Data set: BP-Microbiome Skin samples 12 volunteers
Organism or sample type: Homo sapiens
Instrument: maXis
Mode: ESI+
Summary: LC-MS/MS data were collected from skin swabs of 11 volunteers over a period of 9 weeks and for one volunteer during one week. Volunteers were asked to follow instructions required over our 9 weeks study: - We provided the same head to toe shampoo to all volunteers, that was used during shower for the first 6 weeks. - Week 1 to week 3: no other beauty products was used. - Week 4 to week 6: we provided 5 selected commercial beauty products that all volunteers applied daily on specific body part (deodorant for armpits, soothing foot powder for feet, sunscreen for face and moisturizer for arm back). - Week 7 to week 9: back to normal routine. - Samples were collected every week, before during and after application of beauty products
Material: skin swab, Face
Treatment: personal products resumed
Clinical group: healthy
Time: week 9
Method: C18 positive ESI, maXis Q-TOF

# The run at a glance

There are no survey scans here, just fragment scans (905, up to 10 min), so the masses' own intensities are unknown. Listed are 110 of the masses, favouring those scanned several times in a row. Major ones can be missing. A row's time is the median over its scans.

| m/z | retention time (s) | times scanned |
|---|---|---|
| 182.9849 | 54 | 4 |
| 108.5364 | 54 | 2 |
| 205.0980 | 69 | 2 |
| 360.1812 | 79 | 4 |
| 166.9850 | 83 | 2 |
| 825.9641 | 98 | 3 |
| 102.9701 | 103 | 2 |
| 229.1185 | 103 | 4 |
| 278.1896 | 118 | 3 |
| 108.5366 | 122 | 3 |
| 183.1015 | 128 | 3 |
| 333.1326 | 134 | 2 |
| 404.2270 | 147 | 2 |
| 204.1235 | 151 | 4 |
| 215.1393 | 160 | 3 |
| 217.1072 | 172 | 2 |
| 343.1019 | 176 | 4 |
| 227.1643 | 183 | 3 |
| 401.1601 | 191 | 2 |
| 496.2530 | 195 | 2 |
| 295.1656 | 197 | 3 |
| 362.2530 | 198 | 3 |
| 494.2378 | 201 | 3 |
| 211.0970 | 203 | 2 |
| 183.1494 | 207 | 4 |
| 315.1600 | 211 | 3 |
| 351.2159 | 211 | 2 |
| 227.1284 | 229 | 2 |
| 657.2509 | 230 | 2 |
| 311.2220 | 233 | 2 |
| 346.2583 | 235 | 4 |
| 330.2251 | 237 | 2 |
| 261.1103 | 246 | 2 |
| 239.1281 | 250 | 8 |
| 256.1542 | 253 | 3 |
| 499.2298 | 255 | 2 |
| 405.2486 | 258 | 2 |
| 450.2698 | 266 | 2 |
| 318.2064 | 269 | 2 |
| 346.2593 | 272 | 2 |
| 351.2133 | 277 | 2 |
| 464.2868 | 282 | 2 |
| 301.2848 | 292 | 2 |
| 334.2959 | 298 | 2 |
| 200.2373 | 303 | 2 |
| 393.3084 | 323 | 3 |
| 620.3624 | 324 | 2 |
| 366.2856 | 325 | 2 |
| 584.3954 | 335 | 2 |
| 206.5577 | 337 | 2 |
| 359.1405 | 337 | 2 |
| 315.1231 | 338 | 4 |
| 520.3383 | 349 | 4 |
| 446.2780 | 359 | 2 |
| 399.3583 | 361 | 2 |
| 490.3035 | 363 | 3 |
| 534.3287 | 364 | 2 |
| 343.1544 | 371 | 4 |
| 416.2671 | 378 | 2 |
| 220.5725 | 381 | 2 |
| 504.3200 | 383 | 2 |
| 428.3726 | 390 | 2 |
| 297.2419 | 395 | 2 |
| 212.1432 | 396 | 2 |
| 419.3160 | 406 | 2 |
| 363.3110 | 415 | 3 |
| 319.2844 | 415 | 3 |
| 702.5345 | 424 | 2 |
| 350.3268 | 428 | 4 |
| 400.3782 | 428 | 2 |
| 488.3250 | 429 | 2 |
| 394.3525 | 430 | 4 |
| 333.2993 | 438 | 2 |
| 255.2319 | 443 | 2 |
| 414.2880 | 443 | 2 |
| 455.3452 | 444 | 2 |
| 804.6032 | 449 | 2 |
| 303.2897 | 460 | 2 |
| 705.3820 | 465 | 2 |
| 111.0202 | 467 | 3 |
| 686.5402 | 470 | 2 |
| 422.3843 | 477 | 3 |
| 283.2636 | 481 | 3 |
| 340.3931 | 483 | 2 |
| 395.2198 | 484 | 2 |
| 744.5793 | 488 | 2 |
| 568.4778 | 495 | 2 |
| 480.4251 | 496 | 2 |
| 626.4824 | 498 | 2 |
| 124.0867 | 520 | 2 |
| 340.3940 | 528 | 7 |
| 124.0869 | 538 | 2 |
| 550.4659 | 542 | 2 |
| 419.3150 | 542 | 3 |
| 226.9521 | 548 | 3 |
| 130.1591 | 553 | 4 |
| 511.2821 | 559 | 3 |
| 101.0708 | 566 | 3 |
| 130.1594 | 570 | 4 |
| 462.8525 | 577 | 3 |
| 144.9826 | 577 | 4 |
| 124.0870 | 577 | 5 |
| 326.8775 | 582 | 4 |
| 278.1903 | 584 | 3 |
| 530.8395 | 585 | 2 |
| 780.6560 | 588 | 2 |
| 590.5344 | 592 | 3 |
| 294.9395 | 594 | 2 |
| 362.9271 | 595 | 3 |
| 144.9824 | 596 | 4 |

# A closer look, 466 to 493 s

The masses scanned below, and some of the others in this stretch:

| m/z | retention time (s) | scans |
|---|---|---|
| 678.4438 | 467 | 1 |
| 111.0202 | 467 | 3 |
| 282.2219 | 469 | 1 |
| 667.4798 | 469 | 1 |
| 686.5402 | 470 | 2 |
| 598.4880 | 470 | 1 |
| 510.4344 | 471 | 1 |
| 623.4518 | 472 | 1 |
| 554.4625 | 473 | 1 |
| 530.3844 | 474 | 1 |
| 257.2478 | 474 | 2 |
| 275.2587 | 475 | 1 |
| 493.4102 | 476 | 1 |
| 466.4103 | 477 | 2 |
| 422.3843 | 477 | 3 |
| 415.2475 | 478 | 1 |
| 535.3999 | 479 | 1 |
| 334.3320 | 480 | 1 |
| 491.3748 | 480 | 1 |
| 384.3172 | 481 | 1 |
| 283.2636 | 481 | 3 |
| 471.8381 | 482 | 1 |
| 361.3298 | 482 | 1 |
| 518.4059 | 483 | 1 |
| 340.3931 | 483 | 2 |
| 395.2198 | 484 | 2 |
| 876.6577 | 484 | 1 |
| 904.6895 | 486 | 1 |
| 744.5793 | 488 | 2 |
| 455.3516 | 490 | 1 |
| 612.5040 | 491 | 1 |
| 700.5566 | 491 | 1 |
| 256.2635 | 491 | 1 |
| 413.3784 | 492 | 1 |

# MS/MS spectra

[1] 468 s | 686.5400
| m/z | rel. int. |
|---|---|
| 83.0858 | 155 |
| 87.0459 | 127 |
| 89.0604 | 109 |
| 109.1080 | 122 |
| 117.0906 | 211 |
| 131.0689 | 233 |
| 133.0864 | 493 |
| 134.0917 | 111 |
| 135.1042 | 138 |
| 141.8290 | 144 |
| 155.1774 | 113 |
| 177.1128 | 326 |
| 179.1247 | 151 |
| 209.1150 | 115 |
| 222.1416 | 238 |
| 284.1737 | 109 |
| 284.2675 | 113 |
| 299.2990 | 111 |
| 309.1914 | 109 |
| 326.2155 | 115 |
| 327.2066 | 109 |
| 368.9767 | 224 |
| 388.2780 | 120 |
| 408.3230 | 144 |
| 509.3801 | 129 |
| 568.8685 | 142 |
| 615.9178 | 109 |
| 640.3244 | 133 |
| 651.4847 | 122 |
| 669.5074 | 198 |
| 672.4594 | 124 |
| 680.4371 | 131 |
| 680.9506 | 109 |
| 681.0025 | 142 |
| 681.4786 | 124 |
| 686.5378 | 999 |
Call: Tentative composition C35H76NO11+.

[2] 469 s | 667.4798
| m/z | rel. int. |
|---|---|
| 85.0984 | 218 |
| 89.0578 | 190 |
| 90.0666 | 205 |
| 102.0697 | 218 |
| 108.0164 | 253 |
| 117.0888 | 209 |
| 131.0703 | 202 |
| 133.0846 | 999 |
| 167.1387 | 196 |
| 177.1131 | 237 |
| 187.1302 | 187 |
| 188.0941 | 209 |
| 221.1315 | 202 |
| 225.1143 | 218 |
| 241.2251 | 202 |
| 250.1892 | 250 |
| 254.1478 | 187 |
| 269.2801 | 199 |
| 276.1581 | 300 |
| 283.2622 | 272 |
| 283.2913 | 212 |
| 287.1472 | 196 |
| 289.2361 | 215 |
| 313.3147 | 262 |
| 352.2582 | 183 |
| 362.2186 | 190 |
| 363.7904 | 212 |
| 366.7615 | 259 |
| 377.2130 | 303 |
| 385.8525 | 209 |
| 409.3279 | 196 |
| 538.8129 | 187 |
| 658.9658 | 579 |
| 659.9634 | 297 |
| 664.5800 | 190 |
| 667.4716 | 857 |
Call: No formula scored well. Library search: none.

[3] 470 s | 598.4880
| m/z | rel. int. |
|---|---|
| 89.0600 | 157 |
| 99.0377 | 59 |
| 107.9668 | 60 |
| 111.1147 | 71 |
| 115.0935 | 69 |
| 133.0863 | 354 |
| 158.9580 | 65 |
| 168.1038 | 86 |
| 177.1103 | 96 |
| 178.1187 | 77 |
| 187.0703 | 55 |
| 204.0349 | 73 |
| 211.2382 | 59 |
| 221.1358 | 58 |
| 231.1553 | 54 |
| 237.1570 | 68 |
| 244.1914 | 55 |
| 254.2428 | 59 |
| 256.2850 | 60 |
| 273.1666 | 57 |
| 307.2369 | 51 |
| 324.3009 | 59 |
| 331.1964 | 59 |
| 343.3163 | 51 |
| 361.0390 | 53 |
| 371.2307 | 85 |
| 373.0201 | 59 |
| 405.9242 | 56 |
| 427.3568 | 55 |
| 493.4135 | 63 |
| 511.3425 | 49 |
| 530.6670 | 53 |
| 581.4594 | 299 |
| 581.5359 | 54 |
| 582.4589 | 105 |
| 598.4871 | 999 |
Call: Tentative composition C31H68NO9+.

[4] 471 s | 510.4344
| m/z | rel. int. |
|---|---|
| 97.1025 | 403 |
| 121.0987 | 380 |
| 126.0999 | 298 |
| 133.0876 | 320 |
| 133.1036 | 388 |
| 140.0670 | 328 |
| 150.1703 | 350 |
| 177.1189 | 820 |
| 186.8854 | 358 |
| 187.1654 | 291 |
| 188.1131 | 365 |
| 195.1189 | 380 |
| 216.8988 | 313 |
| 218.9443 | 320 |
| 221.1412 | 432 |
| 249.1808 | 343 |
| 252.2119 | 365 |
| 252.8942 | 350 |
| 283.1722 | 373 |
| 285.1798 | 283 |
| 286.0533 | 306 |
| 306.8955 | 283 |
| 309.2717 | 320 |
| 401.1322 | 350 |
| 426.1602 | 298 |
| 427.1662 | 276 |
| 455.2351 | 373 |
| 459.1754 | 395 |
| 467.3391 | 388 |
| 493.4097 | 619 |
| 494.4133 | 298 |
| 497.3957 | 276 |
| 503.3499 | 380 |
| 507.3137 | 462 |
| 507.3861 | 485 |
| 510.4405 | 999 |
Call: Composition C27H60NO7+; not identified further. This scan alone may not settle the call. Much of the strong signal is not assigned to this ion.

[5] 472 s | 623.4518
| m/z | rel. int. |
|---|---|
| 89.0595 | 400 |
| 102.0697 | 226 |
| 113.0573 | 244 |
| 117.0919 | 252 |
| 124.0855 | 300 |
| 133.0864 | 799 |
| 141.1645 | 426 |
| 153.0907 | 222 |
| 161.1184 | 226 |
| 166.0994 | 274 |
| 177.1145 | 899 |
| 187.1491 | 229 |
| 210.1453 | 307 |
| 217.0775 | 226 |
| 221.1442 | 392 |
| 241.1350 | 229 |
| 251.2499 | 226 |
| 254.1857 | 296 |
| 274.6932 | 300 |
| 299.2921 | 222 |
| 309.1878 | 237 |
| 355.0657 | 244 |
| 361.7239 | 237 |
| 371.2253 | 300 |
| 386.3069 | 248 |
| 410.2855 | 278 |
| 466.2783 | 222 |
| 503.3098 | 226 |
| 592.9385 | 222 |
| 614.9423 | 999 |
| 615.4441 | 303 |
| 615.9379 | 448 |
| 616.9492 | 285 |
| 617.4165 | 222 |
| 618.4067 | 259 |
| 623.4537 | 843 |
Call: Small ions: 141.1645 C10H21+, 117.0919 C6H13O2+, 89.0595 C4H9O2+. Commonly read as 89.0595 (polyethylene glycol unit), though other structures fit. No formula scored well. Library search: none.

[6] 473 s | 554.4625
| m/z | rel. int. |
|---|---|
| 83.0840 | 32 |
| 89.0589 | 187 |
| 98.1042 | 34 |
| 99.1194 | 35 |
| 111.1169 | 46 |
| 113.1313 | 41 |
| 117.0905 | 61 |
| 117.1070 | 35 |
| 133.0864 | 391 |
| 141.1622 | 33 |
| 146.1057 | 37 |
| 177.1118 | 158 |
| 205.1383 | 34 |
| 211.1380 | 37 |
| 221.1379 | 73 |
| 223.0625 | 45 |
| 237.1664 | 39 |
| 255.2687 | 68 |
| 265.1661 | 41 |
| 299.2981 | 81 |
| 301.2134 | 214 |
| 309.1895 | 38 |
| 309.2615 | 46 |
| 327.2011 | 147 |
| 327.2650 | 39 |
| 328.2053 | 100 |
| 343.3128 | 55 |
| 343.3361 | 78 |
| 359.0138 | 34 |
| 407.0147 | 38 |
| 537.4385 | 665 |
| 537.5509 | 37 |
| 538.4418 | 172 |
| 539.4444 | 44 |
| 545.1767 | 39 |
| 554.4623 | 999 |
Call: Tentatively CCCCCCCCCCCCCCCOCCOCCOCCOCCOCCOCCOCCO or a related isomer (C29H60O8, [M+NH4]+). Likely class: Organooxygen compounds.
Peak formulas, by exact mass:
  554.4623 C29H64NO8+ precursor
  537.4385 C29H61O8+ (NH3 lost)
  327.2011 C14H31O8+
  301.2134 C20H29O2+
  265.1661 C12H25O6+
  255.2687 C17H35O+
  141.1622 C10H21+
  117.0905 C6H13O2+
  113.1313 C8H17+
  111.1169 C8H15+
  83.0840 C6H11+

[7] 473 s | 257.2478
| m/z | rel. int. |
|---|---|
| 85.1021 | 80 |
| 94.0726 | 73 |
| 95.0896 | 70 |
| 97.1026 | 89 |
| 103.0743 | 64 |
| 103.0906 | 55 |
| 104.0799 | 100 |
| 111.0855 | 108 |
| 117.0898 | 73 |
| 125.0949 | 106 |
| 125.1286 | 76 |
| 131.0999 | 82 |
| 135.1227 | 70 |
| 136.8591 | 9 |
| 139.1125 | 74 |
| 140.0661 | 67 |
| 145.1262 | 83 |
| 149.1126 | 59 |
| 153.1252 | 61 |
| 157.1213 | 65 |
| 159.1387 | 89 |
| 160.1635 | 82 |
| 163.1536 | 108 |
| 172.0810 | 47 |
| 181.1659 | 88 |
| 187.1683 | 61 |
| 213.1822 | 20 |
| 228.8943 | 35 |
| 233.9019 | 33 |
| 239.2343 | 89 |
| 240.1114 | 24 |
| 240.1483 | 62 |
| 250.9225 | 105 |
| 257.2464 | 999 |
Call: Tentative composition C16H33O2+.

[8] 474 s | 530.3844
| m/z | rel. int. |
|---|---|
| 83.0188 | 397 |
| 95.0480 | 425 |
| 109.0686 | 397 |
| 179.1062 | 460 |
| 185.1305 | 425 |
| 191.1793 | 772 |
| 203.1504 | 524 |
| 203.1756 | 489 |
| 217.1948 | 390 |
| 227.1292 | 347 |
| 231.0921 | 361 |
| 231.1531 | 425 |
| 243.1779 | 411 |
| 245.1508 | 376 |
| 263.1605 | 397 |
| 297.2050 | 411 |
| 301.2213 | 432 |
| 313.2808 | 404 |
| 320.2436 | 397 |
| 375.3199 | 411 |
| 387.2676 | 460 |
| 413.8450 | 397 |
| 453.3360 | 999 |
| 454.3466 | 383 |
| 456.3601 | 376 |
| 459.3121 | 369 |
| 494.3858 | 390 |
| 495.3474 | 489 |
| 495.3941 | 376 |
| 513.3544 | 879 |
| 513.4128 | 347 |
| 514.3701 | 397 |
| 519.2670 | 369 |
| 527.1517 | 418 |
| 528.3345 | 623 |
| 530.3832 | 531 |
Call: Tentative composition C32H52NO5+.

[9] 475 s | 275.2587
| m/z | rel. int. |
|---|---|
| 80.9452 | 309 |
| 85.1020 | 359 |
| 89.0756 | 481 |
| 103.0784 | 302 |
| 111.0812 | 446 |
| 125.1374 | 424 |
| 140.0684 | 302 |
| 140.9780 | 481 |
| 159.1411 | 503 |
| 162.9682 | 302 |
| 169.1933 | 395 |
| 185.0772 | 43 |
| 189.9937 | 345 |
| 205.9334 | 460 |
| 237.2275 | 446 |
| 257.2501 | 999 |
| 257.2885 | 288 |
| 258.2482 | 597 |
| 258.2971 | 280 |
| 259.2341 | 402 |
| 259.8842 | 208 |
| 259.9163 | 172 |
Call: Small ions: 85.1020 C6H13+. No formula scored well. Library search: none.

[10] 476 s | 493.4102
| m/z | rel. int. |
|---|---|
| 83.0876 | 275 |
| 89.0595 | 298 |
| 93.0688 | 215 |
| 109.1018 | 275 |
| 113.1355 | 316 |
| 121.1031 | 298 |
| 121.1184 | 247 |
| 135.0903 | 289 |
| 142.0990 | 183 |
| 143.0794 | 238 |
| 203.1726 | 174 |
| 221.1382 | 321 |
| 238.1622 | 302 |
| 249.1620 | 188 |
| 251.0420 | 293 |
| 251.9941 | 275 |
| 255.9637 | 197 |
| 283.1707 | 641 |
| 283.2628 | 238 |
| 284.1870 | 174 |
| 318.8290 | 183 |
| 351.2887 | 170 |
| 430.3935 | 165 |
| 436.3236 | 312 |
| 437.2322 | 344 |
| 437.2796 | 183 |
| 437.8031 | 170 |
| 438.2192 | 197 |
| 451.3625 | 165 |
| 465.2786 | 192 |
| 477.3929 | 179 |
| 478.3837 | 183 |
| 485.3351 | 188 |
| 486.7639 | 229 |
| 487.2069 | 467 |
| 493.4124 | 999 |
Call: Composition C27H57O7+; not identified further. This scan alone may not settle the call. Much of the strong signal is not assigned to this ion.

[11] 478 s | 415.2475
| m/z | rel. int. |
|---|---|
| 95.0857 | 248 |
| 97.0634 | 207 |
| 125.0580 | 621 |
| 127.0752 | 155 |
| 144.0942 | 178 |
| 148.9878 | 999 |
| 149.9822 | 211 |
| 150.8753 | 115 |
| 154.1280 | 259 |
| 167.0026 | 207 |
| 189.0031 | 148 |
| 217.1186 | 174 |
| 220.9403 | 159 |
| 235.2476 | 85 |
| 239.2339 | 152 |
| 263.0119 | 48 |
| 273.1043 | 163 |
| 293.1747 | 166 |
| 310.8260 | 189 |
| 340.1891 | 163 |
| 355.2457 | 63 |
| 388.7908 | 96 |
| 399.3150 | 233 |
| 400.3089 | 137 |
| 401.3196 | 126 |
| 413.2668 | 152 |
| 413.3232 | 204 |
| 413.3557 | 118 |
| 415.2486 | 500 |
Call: Tentative composition C23H36NaO5+. Another ion of the same compound would help confirm this. Much of the strong signal is not assigned to this ion.

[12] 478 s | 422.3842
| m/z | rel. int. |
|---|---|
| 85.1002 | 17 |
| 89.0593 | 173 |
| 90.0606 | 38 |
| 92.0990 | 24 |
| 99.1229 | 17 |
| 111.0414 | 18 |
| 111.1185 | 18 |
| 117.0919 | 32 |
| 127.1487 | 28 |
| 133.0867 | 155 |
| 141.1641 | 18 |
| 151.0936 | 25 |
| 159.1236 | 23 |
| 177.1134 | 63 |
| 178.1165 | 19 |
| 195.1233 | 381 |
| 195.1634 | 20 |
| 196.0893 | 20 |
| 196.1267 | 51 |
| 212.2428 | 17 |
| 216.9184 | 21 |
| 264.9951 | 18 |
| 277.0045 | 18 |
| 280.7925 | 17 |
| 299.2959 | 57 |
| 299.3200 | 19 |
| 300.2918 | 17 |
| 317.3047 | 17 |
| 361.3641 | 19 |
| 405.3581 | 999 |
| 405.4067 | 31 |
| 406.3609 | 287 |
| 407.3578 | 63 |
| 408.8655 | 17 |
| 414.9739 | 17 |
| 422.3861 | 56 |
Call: Tentatively 2-[2-[2-(2-pentadecoxyethoxy)ethoxy]ethoxy]ethanol, CCCCCCCCCCCCCCCOCCOCCOCCOCCO or a related isomer (C23H48O5, [M+NH4]+). Likely class: Organooxygen compounds.
Peak formulas, by exact mass:
  422.3861 C23H52NO5+ precursor
  405.3581 C23H49O5+ (NH3 lost)
  195.1233 C8H19O5+

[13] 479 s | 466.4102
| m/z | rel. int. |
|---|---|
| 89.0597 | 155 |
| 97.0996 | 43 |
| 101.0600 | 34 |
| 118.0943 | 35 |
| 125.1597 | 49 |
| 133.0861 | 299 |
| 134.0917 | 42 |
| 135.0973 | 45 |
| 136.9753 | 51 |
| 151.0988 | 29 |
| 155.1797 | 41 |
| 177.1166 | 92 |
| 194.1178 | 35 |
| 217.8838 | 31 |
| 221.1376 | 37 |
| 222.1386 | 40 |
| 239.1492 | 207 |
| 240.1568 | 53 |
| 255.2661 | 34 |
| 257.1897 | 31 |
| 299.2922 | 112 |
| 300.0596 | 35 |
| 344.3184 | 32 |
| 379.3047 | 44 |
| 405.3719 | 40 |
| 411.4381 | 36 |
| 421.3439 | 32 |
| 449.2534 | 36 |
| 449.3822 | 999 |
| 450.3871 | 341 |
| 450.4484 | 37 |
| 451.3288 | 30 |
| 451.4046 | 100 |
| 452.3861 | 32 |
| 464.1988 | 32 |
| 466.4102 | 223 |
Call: Tentatively CCCCCCCCCCCCCCCOCCOCCOCCOCCOCCO or a related isomer (C25H52O6, [M+NH4]+). Likely class: Organooxygen compounds.
Peak formulas, by exact mass:
  466.4102 C25H56NO6+ precursor
  449.3822 C25H53O6+ (NH3 lost)
  379.3047 C20H43O6+ (C5H13N lost)
  239.1492 C10H23O6+
  155.1797 C11H23+

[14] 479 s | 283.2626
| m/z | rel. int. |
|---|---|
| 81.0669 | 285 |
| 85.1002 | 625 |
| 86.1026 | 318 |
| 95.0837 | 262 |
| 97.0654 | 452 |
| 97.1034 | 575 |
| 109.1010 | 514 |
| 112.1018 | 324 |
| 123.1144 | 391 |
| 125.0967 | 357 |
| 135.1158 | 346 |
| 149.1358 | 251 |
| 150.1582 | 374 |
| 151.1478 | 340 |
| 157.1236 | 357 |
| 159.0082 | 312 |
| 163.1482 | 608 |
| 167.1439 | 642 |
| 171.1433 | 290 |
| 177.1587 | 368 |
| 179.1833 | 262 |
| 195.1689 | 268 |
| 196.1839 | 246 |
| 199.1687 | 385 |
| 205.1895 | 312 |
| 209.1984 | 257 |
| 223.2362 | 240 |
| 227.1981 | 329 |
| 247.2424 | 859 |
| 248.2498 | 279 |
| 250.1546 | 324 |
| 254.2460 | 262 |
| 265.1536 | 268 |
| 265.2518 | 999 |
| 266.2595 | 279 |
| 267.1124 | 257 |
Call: Precursor loses H2O to 265.2518, 2 H2O to 247.2424, C4H8 to 227.1981. Tentative formulas, best first: C18H35O2+ 0.90. The first would be C18H34O2 as [M+H]+. Assuming C18H35O2+: fragments: 265.2518 C18H33O+, 247.2424 C18H31+, 199.1687 C12H23O2+, 167.1439 C11H19O+, 157.1236 C9H17O2+, 151.1478 C11H19+, 135.1158 C10H15+, 125.0967 C8H13O+, 109.1010 C8H13+, 97.0654 C6H9O+, 85.1002 C6H13+. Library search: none.

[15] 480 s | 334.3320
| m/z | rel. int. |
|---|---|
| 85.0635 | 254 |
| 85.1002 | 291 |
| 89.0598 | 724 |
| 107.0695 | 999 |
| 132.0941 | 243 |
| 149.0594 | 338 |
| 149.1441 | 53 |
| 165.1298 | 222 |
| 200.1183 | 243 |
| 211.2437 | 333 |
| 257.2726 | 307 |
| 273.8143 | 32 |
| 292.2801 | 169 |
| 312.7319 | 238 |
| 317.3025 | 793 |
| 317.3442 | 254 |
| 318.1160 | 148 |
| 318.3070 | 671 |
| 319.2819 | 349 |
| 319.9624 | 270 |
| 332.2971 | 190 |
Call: Tentative composition C19H44NO3+. This scan alone may not settle the call.

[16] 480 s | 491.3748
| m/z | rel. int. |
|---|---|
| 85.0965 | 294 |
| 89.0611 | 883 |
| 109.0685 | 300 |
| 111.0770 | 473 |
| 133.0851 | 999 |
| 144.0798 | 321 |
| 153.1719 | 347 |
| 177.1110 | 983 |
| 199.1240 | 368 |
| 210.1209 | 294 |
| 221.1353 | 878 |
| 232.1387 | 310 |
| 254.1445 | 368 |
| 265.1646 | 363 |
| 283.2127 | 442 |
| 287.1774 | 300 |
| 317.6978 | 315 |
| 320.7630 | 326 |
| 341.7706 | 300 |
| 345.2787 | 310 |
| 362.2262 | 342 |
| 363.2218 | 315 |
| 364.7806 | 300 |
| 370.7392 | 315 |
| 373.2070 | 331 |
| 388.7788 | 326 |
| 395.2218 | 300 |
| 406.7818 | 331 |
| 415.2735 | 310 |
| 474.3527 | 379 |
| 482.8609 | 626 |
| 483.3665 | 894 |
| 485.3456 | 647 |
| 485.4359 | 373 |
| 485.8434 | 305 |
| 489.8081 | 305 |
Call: Tentative composition C30H51O5+. This scan alone may not settle the call. Much of the strong signal is not assigned to this ion.

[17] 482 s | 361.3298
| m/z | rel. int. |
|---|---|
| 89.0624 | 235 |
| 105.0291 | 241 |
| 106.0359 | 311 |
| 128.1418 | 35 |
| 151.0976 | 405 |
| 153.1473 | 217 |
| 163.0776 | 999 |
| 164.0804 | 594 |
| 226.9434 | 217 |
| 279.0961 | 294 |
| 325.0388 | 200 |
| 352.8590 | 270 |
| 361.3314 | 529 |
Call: Tentative composition C21H45O4+. This scan alone may not settle the call. Much of the strong signal is not assigned to this ion.

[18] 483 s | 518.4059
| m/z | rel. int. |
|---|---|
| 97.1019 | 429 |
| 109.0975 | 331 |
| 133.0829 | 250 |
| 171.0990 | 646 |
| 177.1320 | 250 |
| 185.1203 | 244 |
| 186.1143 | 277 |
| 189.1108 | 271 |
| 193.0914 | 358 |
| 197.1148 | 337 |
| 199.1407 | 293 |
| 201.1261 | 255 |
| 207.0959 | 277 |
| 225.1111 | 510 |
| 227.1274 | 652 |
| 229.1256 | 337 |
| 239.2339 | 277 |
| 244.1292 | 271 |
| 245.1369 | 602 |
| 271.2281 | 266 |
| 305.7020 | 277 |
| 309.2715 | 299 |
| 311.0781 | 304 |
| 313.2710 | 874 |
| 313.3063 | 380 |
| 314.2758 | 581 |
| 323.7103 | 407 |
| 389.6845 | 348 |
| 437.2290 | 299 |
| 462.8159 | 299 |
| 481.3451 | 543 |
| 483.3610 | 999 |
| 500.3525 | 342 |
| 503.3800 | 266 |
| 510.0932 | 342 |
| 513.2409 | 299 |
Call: Composition C28H56NO7+; not identified further. This scan alone may not settle the call. Much of the strong signal is not assigned to this ion.

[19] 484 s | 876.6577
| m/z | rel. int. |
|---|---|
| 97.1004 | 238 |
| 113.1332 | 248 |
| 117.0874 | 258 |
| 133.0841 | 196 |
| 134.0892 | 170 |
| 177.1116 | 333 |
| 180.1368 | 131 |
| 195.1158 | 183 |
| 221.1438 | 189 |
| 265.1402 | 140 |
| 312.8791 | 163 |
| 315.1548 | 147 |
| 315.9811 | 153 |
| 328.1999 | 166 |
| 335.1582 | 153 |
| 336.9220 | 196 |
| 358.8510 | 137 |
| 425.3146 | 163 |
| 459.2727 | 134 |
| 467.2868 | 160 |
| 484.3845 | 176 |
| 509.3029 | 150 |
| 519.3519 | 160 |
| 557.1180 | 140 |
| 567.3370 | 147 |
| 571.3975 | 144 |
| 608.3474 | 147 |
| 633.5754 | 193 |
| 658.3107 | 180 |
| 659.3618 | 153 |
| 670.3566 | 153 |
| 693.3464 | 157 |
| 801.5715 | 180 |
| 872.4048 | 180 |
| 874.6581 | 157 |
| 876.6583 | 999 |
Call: Tentative composition C44H94NO15+. The call may need more than this one scan.

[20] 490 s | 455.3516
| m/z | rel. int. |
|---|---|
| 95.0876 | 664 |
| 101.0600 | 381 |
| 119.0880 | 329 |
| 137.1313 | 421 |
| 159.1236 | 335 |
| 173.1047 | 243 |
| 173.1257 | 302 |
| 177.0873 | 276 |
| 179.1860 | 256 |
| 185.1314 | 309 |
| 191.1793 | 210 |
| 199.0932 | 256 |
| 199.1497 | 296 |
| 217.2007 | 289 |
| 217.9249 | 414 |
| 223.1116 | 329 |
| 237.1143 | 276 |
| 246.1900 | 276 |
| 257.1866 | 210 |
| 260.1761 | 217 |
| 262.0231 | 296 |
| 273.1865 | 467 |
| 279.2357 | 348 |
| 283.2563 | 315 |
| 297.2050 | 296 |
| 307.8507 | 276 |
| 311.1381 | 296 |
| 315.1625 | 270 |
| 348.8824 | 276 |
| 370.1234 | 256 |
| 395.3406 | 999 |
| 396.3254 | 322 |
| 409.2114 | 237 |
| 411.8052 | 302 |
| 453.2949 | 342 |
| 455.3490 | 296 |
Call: Tentative composition C30H47O3+. Much of the strong signal is not assigned to this ion.

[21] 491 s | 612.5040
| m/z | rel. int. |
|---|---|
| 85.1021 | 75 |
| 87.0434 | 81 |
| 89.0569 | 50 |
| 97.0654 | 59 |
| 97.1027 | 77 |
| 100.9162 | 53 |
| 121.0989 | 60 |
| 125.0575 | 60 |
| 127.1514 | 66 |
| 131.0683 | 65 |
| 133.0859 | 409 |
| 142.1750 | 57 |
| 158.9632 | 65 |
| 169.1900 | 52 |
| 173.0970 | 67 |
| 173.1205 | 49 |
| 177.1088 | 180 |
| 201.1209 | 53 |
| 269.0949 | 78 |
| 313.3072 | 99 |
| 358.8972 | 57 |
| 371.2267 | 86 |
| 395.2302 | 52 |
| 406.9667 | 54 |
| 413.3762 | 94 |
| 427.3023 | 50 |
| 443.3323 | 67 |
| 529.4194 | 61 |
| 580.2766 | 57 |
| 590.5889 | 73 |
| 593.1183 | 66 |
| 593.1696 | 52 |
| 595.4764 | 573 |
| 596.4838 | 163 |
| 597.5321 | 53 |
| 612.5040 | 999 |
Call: [M+NH4]+ of C32H66O9; probably CCCCCCCCCCCCCCCCOCCOCCOCCOCCOCCOCCOCCOCCO or a near isomer.
Peak formulas, by exact mass:
  612.5040 C32H70NO9+ precursor
  595.4764 C32H67O9+ (NH3 lost)
  371.2267 C16H35O9+
  313.3072 C20H41O2+
  173.0970 C12H13O+
  97.0654 C6H9O+
  87.0434 C4H7O2+
  85.1021 C6H13+

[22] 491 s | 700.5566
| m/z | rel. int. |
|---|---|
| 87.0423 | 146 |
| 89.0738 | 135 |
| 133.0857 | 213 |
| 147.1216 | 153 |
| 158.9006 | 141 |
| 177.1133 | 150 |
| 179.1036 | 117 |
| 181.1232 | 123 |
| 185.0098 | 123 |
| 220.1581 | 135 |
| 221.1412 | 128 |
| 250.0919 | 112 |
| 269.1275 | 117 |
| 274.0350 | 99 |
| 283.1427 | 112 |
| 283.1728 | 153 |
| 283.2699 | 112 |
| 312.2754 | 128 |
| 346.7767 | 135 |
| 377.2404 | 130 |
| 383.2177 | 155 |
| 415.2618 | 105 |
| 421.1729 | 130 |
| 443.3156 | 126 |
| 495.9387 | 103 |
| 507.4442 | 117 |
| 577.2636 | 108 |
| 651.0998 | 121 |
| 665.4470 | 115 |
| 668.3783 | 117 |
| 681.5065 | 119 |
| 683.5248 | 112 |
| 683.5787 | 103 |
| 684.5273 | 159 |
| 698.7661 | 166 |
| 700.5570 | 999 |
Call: Tentative composition C36H78NO11+.

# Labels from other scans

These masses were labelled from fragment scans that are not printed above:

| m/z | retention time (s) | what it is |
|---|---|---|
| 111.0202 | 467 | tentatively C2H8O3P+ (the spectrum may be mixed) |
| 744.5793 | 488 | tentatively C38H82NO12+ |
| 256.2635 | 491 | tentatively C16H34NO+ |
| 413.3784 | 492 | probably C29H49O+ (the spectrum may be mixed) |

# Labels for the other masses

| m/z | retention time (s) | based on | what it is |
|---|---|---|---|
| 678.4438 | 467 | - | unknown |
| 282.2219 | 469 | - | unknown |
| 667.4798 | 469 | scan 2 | unknown |
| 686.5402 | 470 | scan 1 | tentatively C35H76NO11+ |
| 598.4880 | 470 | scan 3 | tentatively C31H68NO9+, in a PEG-type series, so probably a contaminant |
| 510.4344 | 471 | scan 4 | probably C27H60NO7+ (the spectrum may be mixed), in a PEG-type series, so probably a contaminant |
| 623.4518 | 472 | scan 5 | unknown |
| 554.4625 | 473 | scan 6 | tentatively CCCCCCCCCCCCCCCOCCOCCOCCOCCOCCOCCOCCO or an isomer, C29H60O8 [M+NH4]+, usually a lab contaminant |
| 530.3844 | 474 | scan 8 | tentatively C32H52NO5+ |
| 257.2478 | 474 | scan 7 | tentatively C16H33O2+ |
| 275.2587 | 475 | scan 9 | unknown |
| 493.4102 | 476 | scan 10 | probably C27H57O7+ (the spectrum may be mixed) |
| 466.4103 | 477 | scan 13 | tentatively CCCCCCCCCCCCCCCOCCOCCOCCOCCOCCO or an isomer, C25H52O6 [M+NH4]+, usually a lab contaminant |
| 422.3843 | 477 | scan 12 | tentatively 2-[2-[2-(2-pentadecoxyethoxy)ethoxy]ethoxy]ethanol or an isomer, C23H48O5 [M+NH4]+, usually a lab contaminant |
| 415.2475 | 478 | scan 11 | tentatively C23H36NaO5+ (the spectrum may be mixed) |
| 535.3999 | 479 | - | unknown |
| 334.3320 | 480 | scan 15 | tentatively C19H44NO3+ |
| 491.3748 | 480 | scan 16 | tentatively C30H51O5+ (the spectrum may be mixed) |
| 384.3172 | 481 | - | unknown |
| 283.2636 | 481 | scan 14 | unknown |
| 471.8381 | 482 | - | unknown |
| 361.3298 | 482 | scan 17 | tentatively C21H45O4+ (the spectrum may be mixed) |
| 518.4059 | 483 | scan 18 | probably C28H56NO7+ (the spectrum may be mixed) |
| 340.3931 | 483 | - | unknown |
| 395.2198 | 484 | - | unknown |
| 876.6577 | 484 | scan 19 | tentatively C44H94NO15+ |
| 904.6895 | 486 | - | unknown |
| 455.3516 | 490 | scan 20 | tentatively C30H47O3+ (the spectrum may be mixed) |
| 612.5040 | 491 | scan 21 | likely CCCCCCCCCCCCCCCCOCCOCCOCCOCCOCCOCCOCCOCCO or an isomer, C32H66O9 [M+NH4]+, usually a lab contaminant |
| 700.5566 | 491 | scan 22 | tentatively C36H78NO11+ |